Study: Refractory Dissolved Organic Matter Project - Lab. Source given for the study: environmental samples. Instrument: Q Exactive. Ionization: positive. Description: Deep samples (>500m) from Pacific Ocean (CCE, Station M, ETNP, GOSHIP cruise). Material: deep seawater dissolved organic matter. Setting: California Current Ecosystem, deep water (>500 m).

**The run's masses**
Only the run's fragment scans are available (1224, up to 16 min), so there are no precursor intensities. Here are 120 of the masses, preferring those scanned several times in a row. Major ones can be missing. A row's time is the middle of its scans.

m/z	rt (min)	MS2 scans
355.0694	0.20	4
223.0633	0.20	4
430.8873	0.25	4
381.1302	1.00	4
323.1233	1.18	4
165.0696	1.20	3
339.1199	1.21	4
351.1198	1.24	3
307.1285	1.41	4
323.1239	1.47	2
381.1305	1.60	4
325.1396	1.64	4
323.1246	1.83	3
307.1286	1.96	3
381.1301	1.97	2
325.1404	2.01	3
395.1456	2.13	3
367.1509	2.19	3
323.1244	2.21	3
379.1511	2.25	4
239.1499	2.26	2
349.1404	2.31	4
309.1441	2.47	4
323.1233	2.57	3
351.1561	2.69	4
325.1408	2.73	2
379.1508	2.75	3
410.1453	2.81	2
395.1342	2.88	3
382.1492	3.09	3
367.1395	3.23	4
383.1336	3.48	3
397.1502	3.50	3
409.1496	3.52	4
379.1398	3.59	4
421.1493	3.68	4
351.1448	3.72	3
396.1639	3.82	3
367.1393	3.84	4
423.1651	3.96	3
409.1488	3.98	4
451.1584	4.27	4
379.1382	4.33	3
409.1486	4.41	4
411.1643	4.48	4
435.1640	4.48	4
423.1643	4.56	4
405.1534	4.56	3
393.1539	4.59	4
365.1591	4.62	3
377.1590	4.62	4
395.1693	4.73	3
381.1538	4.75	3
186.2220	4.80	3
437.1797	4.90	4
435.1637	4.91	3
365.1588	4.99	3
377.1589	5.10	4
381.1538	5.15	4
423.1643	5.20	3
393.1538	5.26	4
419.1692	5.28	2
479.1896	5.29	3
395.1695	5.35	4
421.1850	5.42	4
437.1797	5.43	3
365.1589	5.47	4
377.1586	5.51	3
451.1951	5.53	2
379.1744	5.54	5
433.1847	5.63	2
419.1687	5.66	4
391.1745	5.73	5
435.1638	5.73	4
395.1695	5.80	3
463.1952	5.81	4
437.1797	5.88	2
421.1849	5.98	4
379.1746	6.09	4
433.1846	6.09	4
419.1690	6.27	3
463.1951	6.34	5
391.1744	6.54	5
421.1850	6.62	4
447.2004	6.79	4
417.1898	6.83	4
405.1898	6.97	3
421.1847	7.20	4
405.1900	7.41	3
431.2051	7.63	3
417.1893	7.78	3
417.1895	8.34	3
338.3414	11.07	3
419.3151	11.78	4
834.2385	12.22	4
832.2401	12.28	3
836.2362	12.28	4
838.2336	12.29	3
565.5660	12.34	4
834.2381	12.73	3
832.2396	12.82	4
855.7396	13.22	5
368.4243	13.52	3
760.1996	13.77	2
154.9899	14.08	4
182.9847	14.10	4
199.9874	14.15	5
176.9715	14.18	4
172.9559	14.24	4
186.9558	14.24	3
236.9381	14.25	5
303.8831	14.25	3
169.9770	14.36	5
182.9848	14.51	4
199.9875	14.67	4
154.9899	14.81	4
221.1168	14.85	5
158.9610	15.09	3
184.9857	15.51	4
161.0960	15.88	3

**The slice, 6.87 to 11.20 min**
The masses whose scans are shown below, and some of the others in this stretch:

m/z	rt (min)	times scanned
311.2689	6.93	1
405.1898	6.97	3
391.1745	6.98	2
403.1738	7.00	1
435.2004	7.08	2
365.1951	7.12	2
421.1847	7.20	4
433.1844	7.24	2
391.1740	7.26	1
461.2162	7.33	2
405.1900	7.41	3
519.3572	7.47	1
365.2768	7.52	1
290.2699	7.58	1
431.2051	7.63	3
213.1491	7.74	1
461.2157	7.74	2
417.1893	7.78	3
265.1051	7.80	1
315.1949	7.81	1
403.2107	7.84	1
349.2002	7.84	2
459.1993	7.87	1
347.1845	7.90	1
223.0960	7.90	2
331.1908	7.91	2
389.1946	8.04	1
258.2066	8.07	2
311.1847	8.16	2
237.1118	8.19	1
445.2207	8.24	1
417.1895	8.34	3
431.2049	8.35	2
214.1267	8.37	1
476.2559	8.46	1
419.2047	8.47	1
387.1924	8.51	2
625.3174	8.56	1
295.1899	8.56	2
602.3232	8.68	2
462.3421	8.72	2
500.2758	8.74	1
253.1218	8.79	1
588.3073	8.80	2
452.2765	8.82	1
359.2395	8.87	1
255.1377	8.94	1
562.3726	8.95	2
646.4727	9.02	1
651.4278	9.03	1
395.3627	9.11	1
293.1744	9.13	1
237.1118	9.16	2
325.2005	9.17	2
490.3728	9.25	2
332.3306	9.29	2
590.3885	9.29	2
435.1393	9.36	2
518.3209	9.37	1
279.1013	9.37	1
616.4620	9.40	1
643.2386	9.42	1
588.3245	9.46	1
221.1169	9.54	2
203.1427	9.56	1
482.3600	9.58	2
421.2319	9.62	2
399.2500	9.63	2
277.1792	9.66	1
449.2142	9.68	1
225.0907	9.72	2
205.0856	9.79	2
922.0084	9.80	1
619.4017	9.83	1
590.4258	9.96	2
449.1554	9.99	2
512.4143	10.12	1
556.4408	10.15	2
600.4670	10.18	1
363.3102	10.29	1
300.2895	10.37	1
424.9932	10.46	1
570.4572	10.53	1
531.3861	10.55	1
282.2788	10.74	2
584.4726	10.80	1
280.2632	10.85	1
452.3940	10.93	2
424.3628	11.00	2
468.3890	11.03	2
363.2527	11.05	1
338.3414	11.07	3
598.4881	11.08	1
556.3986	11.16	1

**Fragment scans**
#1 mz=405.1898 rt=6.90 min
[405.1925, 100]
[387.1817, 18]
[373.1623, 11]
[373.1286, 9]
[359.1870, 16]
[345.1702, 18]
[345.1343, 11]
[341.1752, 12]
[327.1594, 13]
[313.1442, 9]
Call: Neutral losses: CH4O to 373.1623. No formula scored well. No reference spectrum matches.

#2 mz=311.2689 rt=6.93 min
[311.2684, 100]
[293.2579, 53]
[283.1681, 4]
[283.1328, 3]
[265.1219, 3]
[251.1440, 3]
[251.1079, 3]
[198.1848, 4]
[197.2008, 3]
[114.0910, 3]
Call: Tentative composition C18H35N2O2+.
Annotated peaks:
- 311.2684 = C18H35N2O2+ precursor
- 293.2579 = C18H33N2O+ loss of H2O
- 198.1848 = C12H24NO+ loss of C6H11NO
- 197.2008 = C12H25N2+ loss of C6H10O2
- 114.0910 = C6H12NO+ loss of C12H23NO

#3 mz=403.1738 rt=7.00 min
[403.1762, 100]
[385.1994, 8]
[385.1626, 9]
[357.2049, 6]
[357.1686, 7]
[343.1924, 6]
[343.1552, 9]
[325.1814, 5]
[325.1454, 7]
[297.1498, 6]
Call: Neutral losses: H2O to 385.1626, CH2O2 to 357.1686. No formula scored well. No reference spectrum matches.

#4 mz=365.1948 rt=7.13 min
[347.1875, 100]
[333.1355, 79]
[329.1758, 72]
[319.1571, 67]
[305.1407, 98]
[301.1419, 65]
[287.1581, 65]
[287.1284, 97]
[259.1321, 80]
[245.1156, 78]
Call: Composition C20H29O6+; not identified further. A better scan would help confirm this.

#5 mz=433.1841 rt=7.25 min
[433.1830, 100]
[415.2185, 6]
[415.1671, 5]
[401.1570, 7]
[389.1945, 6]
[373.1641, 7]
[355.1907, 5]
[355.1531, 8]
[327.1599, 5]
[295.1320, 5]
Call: Ion C23H29O8+, likely [M+H]+ of C23H28O8; structure open.
Annotated peaks:
- 433.1830 = C23H29O8+ precursor
- 401.1570 = C22H25O7+ loss of CH4O
- 389.1945 = C22H29O6+ loss of CO2
- 373.1641 = C21H25O6+ loss of C2H4O2
- 355.1531 = C21H23O5+ loss of C2H6O3
- 295.1320 = C19H19O3+ loss of C4H10O5

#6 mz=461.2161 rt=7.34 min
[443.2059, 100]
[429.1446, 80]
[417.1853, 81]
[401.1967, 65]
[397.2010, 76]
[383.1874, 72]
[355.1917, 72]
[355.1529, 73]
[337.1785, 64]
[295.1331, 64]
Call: Composition C25H33O8+; not identified further.

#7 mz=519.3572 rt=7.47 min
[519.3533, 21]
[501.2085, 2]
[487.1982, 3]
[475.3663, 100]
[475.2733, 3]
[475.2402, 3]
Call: Tentative composition C33H47N2O3+. A better scan would help confirm this.
Annotated peaks:
- 519.3533 = C33H47N2O3+ precursor
- 475.3663 = C32H47N2O+ loss of CO2

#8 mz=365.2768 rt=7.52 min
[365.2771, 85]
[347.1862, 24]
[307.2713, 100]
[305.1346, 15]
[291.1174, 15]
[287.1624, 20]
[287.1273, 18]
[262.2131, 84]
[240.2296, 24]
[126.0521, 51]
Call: Tentatively Lauramidopropyl betaine, CCCCCCCCCCCC(=O)NCCC[N+](C)(C)CC(=O)[O-] or a related isomer (C19H38N2O3, [M+Na]+).

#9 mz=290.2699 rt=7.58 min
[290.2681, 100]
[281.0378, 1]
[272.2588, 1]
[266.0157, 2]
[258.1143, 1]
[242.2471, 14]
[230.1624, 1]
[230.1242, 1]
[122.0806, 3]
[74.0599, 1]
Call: Tentatively N,N-bis(2-hydroxyethyl)dodecan-1-amine oxide, CCCCCCCCCCCC[N+]([O-])(CCO)CCO or a related isomer (C16H35NO3, [M+H]+). Class: Organonitrogen compounds. A better scan would help confirm this.
Annotated peaks:
- 290.2681 = C16H36NO3+ precursor
- 242.2471 = C15H32NO+ loss of CH4O2
- 122.0806 = C4H12NO3+ loss of C12H24
- 74.0599 = C3H8NO+

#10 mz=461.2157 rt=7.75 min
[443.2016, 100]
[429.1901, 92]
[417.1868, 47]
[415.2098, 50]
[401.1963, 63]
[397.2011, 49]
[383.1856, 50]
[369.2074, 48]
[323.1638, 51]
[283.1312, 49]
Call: Tentative composition C25H33O8+.
Annotated peaks:
- 429.1901 = C24H29O7+ loss of CH4O
- 415.2098 = C24H31O6+ loss of CH2O2
- 323.1638 = C21H23O3+ loss of C4H10O5
- 283.1312 = C18H19O3+ loss of C7H14O5

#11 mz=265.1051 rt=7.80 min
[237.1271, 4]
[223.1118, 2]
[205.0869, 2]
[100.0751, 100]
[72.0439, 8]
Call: Small ions: 100.0751 C5H10NO+, 72.0439 C3H6NO+. No formula scored well. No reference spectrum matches.

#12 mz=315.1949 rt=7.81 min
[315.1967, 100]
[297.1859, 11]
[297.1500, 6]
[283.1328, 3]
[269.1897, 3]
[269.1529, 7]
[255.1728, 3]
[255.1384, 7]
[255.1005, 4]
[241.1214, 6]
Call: Neutral losses: CH2O2 to 269.1897, C2H6O to 269.1529, C2H4O2 to 255.1728. No formula scored well. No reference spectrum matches.

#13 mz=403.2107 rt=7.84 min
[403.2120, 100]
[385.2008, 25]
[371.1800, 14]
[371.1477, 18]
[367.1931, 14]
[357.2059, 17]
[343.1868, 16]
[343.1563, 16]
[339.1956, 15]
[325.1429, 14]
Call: Ion C23H31O6+, likely [M+H]+ of C23H30O6; structure open.

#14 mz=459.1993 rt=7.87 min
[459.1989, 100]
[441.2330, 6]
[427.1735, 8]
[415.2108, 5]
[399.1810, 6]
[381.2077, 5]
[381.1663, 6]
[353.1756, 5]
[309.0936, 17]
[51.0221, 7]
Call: No formula scored well. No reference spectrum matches.

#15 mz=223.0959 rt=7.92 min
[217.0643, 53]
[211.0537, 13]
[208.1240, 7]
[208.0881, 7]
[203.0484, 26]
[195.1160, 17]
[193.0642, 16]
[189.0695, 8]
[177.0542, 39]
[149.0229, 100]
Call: [M+H]+ of C12H14O4; best candidate, uncertain: Diethyl phthalate, CCOC(=O)c1ccccc1C(=O)OCC.
Annotated peaks:
- 177.0542 = C10H9O3+ loss of C2H6O
- 149.0229 = C8H5O3+ loss of C4H10O
Possible structures for C12H14O4 [M+H]+ (probability):
- Diethyl phthalate, CCOC(=O)c1ccccc1C(=O)OCC 63%
- none of these 37%

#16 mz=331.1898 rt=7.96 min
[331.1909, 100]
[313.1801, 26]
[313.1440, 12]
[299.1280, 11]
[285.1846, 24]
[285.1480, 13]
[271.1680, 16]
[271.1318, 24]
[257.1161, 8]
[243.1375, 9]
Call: Tentative composition C20H27O4+.
Annotated peaks:
- 331.1909 = C20H27O4+ precursor
- 285.1846 = C19H25O2+ loss of CH2O2
- 285.1480 = C18H21O3+ loss of C2H6O
- 271.1680 = C18H23O2+ loss of C2H4O2
- 271.1318 = C17H19O3+ loss of C3H8O
- 257.1161 = C16H17O3+ loss of C4H10O
- 243.1375 = C16H19O2+ loss of C4H8O2

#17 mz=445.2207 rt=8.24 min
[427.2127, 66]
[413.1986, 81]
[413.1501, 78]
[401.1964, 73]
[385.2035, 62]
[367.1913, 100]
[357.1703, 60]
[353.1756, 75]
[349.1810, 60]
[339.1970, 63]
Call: Tentative composition C25H33O7+.

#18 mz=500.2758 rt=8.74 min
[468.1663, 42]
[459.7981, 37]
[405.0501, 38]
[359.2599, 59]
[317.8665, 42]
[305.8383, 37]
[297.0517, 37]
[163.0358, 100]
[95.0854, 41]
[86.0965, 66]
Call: Tentative composition C28H34N7O2+.

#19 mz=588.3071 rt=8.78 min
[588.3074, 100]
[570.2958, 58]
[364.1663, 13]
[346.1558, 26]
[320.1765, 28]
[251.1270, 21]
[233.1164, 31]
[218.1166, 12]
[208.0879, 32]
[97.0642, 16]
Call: Neutral losses: H2O to 570.2958. Formula candidates: C32H47NO7P+, score 0.67; C34H42N3O6+, score 0.24. Assuming C32H47NO7P+: fragment formulas: 570.2958 C32H45NO6P+, 364.1663 C19H27NO4P+, 346.1558 C19H25NO3P+, 251.1270 C14H19O4+, 233.1164 C14H17O3+, 218.1166 C13H16NO2+, 97.0642 C6H9O+. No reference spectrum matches.

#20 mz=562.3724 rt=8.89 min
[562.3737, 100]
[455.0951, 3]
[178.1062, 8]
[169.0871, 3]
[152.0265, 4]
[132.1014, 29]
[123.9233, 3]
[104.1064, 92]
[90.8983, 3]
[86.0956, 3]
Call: Tentatively LDGCC 22:6, CCC=CCC=CCC=CCC=CCC=CCC=CCCC(=O)OCC(O)COC(OCC[N+](C)(C)C)C(=O)[O-] or a related isomer (C32H51NO7, [M+H]+).
Annotated peaks:
- 562.3737 = C32H52NO7+ precursor
- 178.1062 = C7H16NO4+
- 132.1014 = C6H14NO2+
- 104.1064 = C5H14NO+

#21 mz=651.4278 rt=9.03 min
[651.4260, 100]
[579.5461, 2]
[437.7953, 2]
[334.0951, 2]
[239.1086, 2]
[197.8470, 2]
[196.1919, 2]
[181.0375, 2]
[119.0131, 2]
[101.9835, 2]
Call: Composition C31H64NaO12+; not identified further. Another ion of the same compound would help confirm this.

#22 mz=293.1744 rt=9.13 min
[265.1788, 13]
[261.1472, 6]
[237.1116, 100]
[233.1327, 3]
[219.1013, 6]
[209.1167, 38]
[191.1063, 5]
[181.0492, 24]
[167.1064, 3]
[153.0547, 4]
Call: Ion C17H25O4+, likely [M+H]+ of C17H24O4; structure open.
Annotated peaks:
- 265.1788 = C16H25O3+ loss of CO
- 261.1472 = C16H21O3+ loss of CH4O
- 237.1116 = C13H17O4+ loss of C4H8
- 219.1013 = C13H15O3+ loss of C4H10O
- 209.1167 = C12H17O3+ loss of C5H8O
- 191.1063 = C12H15O2+ loss of C5H10O2
- 181.0492 = C9H9O4+ loss of C8H16
- 153.0547 = C8H9O3+ loss of C9H16O

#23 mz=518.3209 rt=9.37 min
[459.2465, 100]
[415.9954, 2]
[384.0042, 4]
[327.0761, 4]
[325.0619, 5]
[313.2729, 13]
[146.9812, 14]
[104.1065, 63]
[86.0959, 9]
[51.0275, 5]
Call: [M+Na]+ of LPC 16:0, C24H50NO7P; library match, given at the level the spectrum supports. The spectrum gives chain length, not branching or attachment site. Compound class: lysophosphatidylcholine.
Annotated peaks:
- 459.2465 = C21H41NaO7P+ loss of C3H9N
- 313.2729 = C19H37O3+
- 146.9812 = C2H5NaO4P+
- 104.1065 = C5H14NO+
- 86.0959 = C5H12N+

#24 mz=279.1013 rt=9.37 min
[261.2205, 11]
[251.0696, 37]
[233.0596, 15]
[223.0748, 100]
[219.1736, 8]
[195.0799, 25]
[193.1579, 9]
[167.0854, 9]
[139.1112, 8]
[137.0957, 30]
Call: Composition C18H15O3+; not identified further.
Annotated peaks:
- 251.0696 = C16H11O3+ loss of C2H4
- 233.0596 = C16H9O2+ loss of C2H6O
- 223.0748 = C15H11O2+ loss of C3H4O
- 195.0799 = C14H11O+ loss of C4H4O2
- 167.0854 = C13H11+ loss of C5H4O3

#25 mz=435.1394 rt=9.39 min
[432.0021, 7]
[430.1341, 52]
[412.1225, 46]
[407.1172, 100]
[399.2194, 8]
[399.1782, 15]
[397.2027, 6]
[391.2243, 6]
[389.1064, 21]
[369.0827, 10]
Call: No formula scored well. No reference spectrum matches.

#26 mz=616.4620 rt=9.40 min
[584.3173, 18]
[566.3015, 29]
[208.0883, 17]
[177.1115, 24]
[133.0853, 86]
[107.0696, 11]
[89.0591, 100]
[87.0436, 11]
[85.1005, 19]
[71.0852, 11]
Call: Tentatively CCCCCCCCCCOCCOCCOCCOCCOCCOCCOCCOCCOCCOCCO or a related isomer (C30H62O11, [M+NH4]+). Class: Organooxygen compounds.
Annotated peaks:
- 208.0883 = C15H12O+•
- 177.1115 = C8H17O4+
- 133.0853 = C6H13O3+
- 107.0696 = C4H11O3+
- 89.0591 = C4H9O2+
- 87.0436 = C4H7O2+
- 85.1005 = C6H13+
- 71.0852 = C5H11+

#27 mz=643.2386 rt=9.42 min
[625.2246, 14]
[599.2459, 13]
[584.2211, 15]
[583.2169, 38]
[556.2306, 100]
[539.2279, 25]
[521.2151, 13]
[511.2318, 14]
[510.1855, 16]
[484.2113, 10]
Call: Neutral losses: CO2 to 599.2459, C2H4O2 to 583.2169. No formula scored well. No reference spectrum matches.

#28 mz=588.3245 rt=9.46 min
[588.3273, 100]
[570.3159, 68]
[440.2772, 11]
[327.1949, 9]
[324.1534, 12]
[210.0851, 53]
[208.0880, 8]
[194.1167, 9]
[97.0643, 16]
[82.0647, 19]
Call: Small ions: 97.0643 C6H9O+, 82.0647 C5H8N+. No formula scored well. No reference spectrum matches.

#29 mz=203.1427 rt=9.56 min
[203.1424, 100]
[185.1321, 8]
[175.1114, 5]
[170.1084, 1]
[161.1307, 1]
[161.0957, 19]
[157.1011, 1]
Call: Composition C14H19O+; not identified further.
Annotated peaks:
- 203.1424 = C14H19O+ precursor
- 185.1321 = C14H17+ loss of H2O
- 175.1114 = C12H15O+ loss of C2H4
- 161.0957 = C11H13O+ loss of C3H6
- 157.1011 = C12H13+ loss of C2H6O

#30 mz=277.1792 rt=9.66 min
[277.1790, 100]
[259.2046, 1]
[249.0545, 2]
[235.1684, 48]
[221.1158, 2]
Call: Composition C17H25O3+; not identified further.
Annotated peaks:
- 277.1790 = C17H25O3+ precursor
- 235.1684 = C15H23O2+ loss of C2H2O
- 221.1158 = C13H17O3+ loss of C4H8

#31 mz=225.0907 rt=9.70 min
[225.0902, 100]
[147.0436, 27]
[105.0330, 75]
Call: [M+H]+ of C15H12O2, probably Dibenzoylmethane, O=C(CC(=O)c1ccccc1)c1ccccc1. Class: Linear 1,3-diarylpropanoids.
Annotated peaks:
- 225.0902 = C15H13O2+ precursor
- 147.0436 = C9H7O2+ loss of C6H6
- 105.0330 = C7H5O+ benzoyl
Possible structures for C15H12O2 [M+H]+ (probability):
- Dibenzoylmethane, O=C(CC(=O)c1ccccc1)c1ccccc1 75%
- none of these 25%

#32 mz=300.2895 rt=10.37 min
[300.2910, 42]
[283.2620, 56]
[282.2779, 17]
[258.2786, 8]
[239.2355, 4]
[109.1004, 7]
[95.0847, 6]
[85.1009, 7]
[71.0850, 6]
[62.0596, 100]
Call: Putatively Palmitoylethanolamide (C18H37NO2, [M+H]+): O=C(CCCCCCCCCCCCCCC)NCCO The spectrum does not place double bonds or branches. Class: Carboximidic acids and derivatives.
Annotated peaks:
- 300.2910 = C18H38NO2+ precursor
- 283.2620 = C18H35O2+ loss of NH3
- 282.2779 = C18H36NO+ loss of H2O
- 109.1004 = C8H13+
- 95.0847 = C7H11+
- 85.1009 = C6H13+
- 71.0850 = C5H11+
- 62.0596 = C2H8NO+

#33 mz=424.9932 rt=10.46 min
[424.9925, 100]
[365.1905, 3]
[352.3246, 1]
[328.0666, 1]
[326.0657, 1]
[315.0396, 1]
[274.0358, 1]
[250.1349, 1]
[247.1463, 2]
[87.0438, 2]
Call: Small ions: 87.0438 C4H7O2+. No formula scored well. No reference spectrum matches.

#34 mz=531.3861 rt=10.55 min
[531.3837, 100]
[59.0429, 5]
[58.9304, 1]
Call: Tentative composition C27H56NaO8+. Another ion of the same compound would help confirm this.

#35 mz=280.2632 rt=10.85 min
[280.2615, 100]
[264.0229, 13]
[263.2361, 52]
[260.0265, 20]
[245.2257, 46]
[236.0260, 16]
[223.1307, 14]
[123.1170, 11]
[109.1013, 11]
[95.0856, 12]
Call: Composition C18H34NO+; not identified further.
Annotated peaks:
- 280.2615 = C18H34NO+ precursor
- 263.2361 = C18H31O+ loss of NH3
- 245.2257 = C18H29+ loss of H2O + NH3
- 123.1170 = C9H15+ loss of C9H19NO
- 109.1013 = C8H13+ loss of C10H21NO
- 95.0856 = C7H11+ loss of C11H23NO

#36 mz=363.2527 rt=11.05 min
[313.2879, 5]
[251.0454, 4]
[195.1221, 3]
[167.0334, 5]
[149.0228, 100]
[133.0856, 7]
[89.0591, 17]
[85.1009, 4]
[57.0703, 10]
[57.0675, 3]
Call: Ion C22H35O4+, likely [M+H]+ of C22H34O4; structure open. Class: Benzene and substituted derivatives.
Annotated peaks:
- 167.0334 = C8H7O4+ loss of C14H28
- 149.0228 = C8H5O3+
- 57.0703 = C4H9+
Possible structures for C22H34O4 [M+H]+ (probability):
- Diisoheptyl phthalate, CC(C)CCCCOC(=O)c1ccccc1C(=O)OCCCCC(C)C 20%
- Diheptyl phthalate, CCCCCCCOC(=O)c1ccccc1C(=O)OCCCCCCC 20%
- bis(2,4-dimethylpentan-3-yl) benzene-1,2-dicarboxylate, CC(C)C(OC(=O)c1ccccc1C(=O)OC(C(C)C)C(C)C)C(C)C 5%
- none of these 55%

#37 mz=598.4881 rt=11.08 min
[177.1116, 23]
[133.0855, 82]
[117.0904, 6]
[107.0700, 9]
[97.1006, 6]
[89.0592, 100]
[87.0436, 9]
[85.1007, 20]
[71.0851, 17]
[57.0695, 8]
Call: Composition C31H68NO9+; not identified further. Class: Organooxygen compounds.
Annotated peaks:
- 117.0904 = C6H13O2+
- 107.0700 = C4H11O3+
- 97.1006 = C7H13+
- 87.0436 = C4H7O2+
- 85.1007 = C6H13+
- 71.0851 = C5H11+
- 57.0695 = C4H9+

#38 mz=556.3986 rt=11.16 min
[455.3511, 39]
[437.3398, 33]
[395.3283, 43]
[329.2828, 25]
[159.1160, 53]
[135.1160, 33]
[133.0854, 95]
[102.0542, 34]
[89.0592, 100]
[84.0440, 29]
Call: Composition C34H54NO5+; not identified further.
Annotated peaks:
- 455.3511 = C30H47O3+ loss of C4H7NO2
- 437.3398 = C30H45O2+ loss of C4H9NO3
- 395.3283 = C28H43O+ loss of C6H11NO4
- 329.2828 = C23H37O+
- 159.1160 = C12H15+
- 135.1160 = C10H15+
- 102.0542 = C4H8NO2+
- 84.0440 = C4H6NO+

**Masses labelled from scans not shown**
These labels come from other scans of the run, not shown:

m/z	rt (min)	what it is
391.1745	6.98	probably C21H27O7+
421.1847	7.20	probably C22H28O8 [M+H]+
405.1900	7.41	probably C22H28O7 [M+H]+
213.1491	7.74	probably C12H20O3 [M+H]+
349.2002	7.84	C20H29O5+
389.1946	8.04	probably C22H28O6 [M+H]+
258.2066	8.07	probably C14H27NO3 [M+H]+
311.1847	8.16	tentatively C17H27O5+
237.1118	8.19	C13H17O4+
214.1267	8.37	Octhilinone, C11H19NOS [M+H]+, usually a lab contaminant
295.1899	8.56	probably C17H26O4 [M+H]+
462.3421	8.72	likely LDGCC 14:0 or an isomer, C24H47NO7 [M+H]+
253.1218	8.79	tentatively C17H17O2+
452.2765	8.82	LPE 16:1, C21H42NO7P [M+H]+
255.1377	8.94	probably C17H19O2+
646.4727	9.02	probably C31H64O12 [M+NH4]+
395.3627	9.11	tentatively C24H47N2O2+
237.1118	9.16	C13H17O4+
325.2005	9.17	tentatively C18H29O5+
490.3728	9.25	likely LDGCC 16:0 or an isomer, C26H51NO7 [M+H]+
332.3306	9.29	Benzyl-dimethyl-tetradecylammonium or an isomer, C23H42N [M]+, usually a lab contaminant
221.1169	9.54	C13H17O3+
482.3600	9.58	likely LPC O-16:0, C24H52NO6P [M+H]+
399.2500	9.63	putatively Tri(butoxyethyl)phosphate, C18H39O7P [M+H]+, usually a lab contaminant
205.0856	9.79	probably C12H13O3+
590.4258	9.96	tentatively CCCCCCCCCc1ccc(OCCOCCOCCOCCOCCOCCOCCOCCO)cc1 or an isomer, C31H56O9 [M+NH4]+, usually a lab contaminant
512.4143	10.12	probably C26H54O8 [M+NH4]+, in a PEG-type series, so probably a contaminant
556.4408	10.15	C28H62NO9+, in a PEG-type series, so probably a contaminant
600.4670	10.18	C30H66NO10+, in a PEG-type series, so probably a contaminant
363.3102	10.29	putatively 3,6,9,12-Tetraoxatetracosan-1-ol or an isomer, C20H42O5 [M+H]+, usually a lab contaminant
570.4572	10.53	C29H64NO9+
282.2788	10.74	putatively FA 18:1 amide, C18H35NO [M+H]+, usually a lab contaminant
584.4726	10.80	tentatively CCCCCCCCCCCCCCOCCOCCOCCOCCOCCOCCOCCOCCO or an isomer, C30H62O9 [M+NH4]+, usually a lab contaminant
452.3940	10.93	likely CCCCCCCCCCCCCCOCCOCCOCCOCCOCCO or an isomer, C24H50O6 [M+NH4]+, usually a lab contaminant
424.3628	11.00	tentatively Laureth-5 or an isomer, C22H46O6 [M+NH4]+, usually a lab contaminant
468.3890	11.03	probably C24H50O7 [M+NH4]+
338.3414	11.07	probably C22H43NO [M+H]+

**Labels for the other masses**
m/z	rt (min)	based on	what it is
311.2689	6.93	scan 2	tentatively C18H35N2O2+
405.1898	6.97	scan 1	unlabelled
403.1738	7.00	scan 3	unlabelled
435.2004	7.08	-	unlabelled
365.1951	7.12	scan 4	probably C20H29O6+
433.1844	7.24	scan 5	probably C23H28O8 [M+H]+
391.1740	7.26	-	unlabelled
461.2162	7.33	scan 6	probably C25H33O8+
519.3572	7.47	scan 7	tentatively C33H47N2O3+
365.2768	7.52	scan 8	tentatively Lauramidopropyl betaine or an isomer, C19H38N2O3 [M+Na]+, usually a lab contaminant
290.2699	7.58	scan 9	tentatively N,N-bis(2-hydroxyethyl)dodecan-1-amine oxide or an isomer, C16H35NO3 [M+H]+, usually a lab contaminant
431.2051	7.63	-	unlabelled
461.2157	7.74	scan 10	tentatively C25H33O8+
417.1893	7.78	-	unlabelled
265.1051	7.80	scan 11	unlabelled
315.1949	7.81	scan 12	unlabelled
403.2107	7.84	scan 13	probably C23H30O6 [M+H]+
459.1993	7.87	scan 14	unlabelled
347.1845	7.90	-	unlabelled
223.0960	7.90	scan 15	tentatively Diethyl phthalate, C12H14O4 [M+H]+, usually a lab contaminant
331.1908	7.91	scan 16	tentatively C20H27O4+
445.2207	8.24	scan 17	tentatively C25H33O7+
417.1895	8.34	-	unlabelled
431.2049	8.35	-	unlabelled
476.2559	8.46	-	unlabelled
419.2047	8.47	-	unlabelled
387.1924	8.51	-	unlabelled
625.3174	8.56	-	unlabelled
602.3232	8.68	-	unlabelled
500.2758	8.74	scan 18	tentatively C28H34N7O2+
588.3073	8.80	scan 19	unlabelled
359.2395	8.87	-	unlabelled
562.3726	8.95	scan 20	tentatively LDGCC 22:6 or an isomer, C32H51NO7 [M+H]+
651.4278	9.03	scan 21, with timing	probably [M+Na]+ of the molecule that gives 646.4727 (C31H64O12)
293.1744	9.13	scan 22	probably C17H24O4 [M+H]+
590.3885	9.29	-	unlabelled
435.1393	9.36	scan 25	unlabelled
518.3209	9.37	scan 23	putatively LPC 16:0, C24H50NO7P [M+Na]+
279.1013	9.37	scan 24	C18H15O3+
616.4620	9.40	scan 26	tentatively CCCCCCCCCCOCCOCCOCCOCCOCCOCCOCCOCCOCCOCCO or an isomer, C30H62O11 [M+NH4]+, usually a lab contaminant
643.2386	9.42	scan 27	unlabelled
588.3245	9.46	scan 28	unlabelled
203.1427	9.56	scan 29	C14H19O+
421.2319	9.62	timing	probably [M+Na]+ of the molecule that gives 399.2500 (putatively Tri(butoxyethyl)phosphate), usually a lab contaminant
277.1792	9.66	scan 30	C17H25O3+
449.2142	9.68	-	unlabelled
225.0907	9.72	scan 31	likely Dibenzoylmethane, C15H12O2 [M+H]+
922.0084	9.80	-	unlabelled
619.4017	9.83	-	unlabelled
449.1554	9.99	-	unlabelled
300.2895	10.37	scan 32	putatively Palmitoylethanolamide or an isomer, C18H37NO2 [M+H]+
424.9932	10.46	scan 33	unlabelled
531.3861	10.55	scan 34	tentatively C27H56NaO8+
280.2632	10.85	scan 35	C18H34NO+
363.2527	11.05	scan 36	probably C22H34O4 [M+H]+
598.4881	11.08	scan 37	C31H68NO9+
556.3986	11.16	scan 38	C34H54NO5+

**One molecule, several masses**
- At 9.02 min, 2 masses probably come from one molecule, C31H64O12: 646.4727 [M+NH4]+ and 651.4278 [M+Na]+.
- At 9.63 min, 2 masses probably come from one molecule, putatively Tri(butoxyethyl)phosphate (C18H39O7P), usually a lab contaminant: 399.2500 [M+H]+ and 421.2319 [M+Na]+.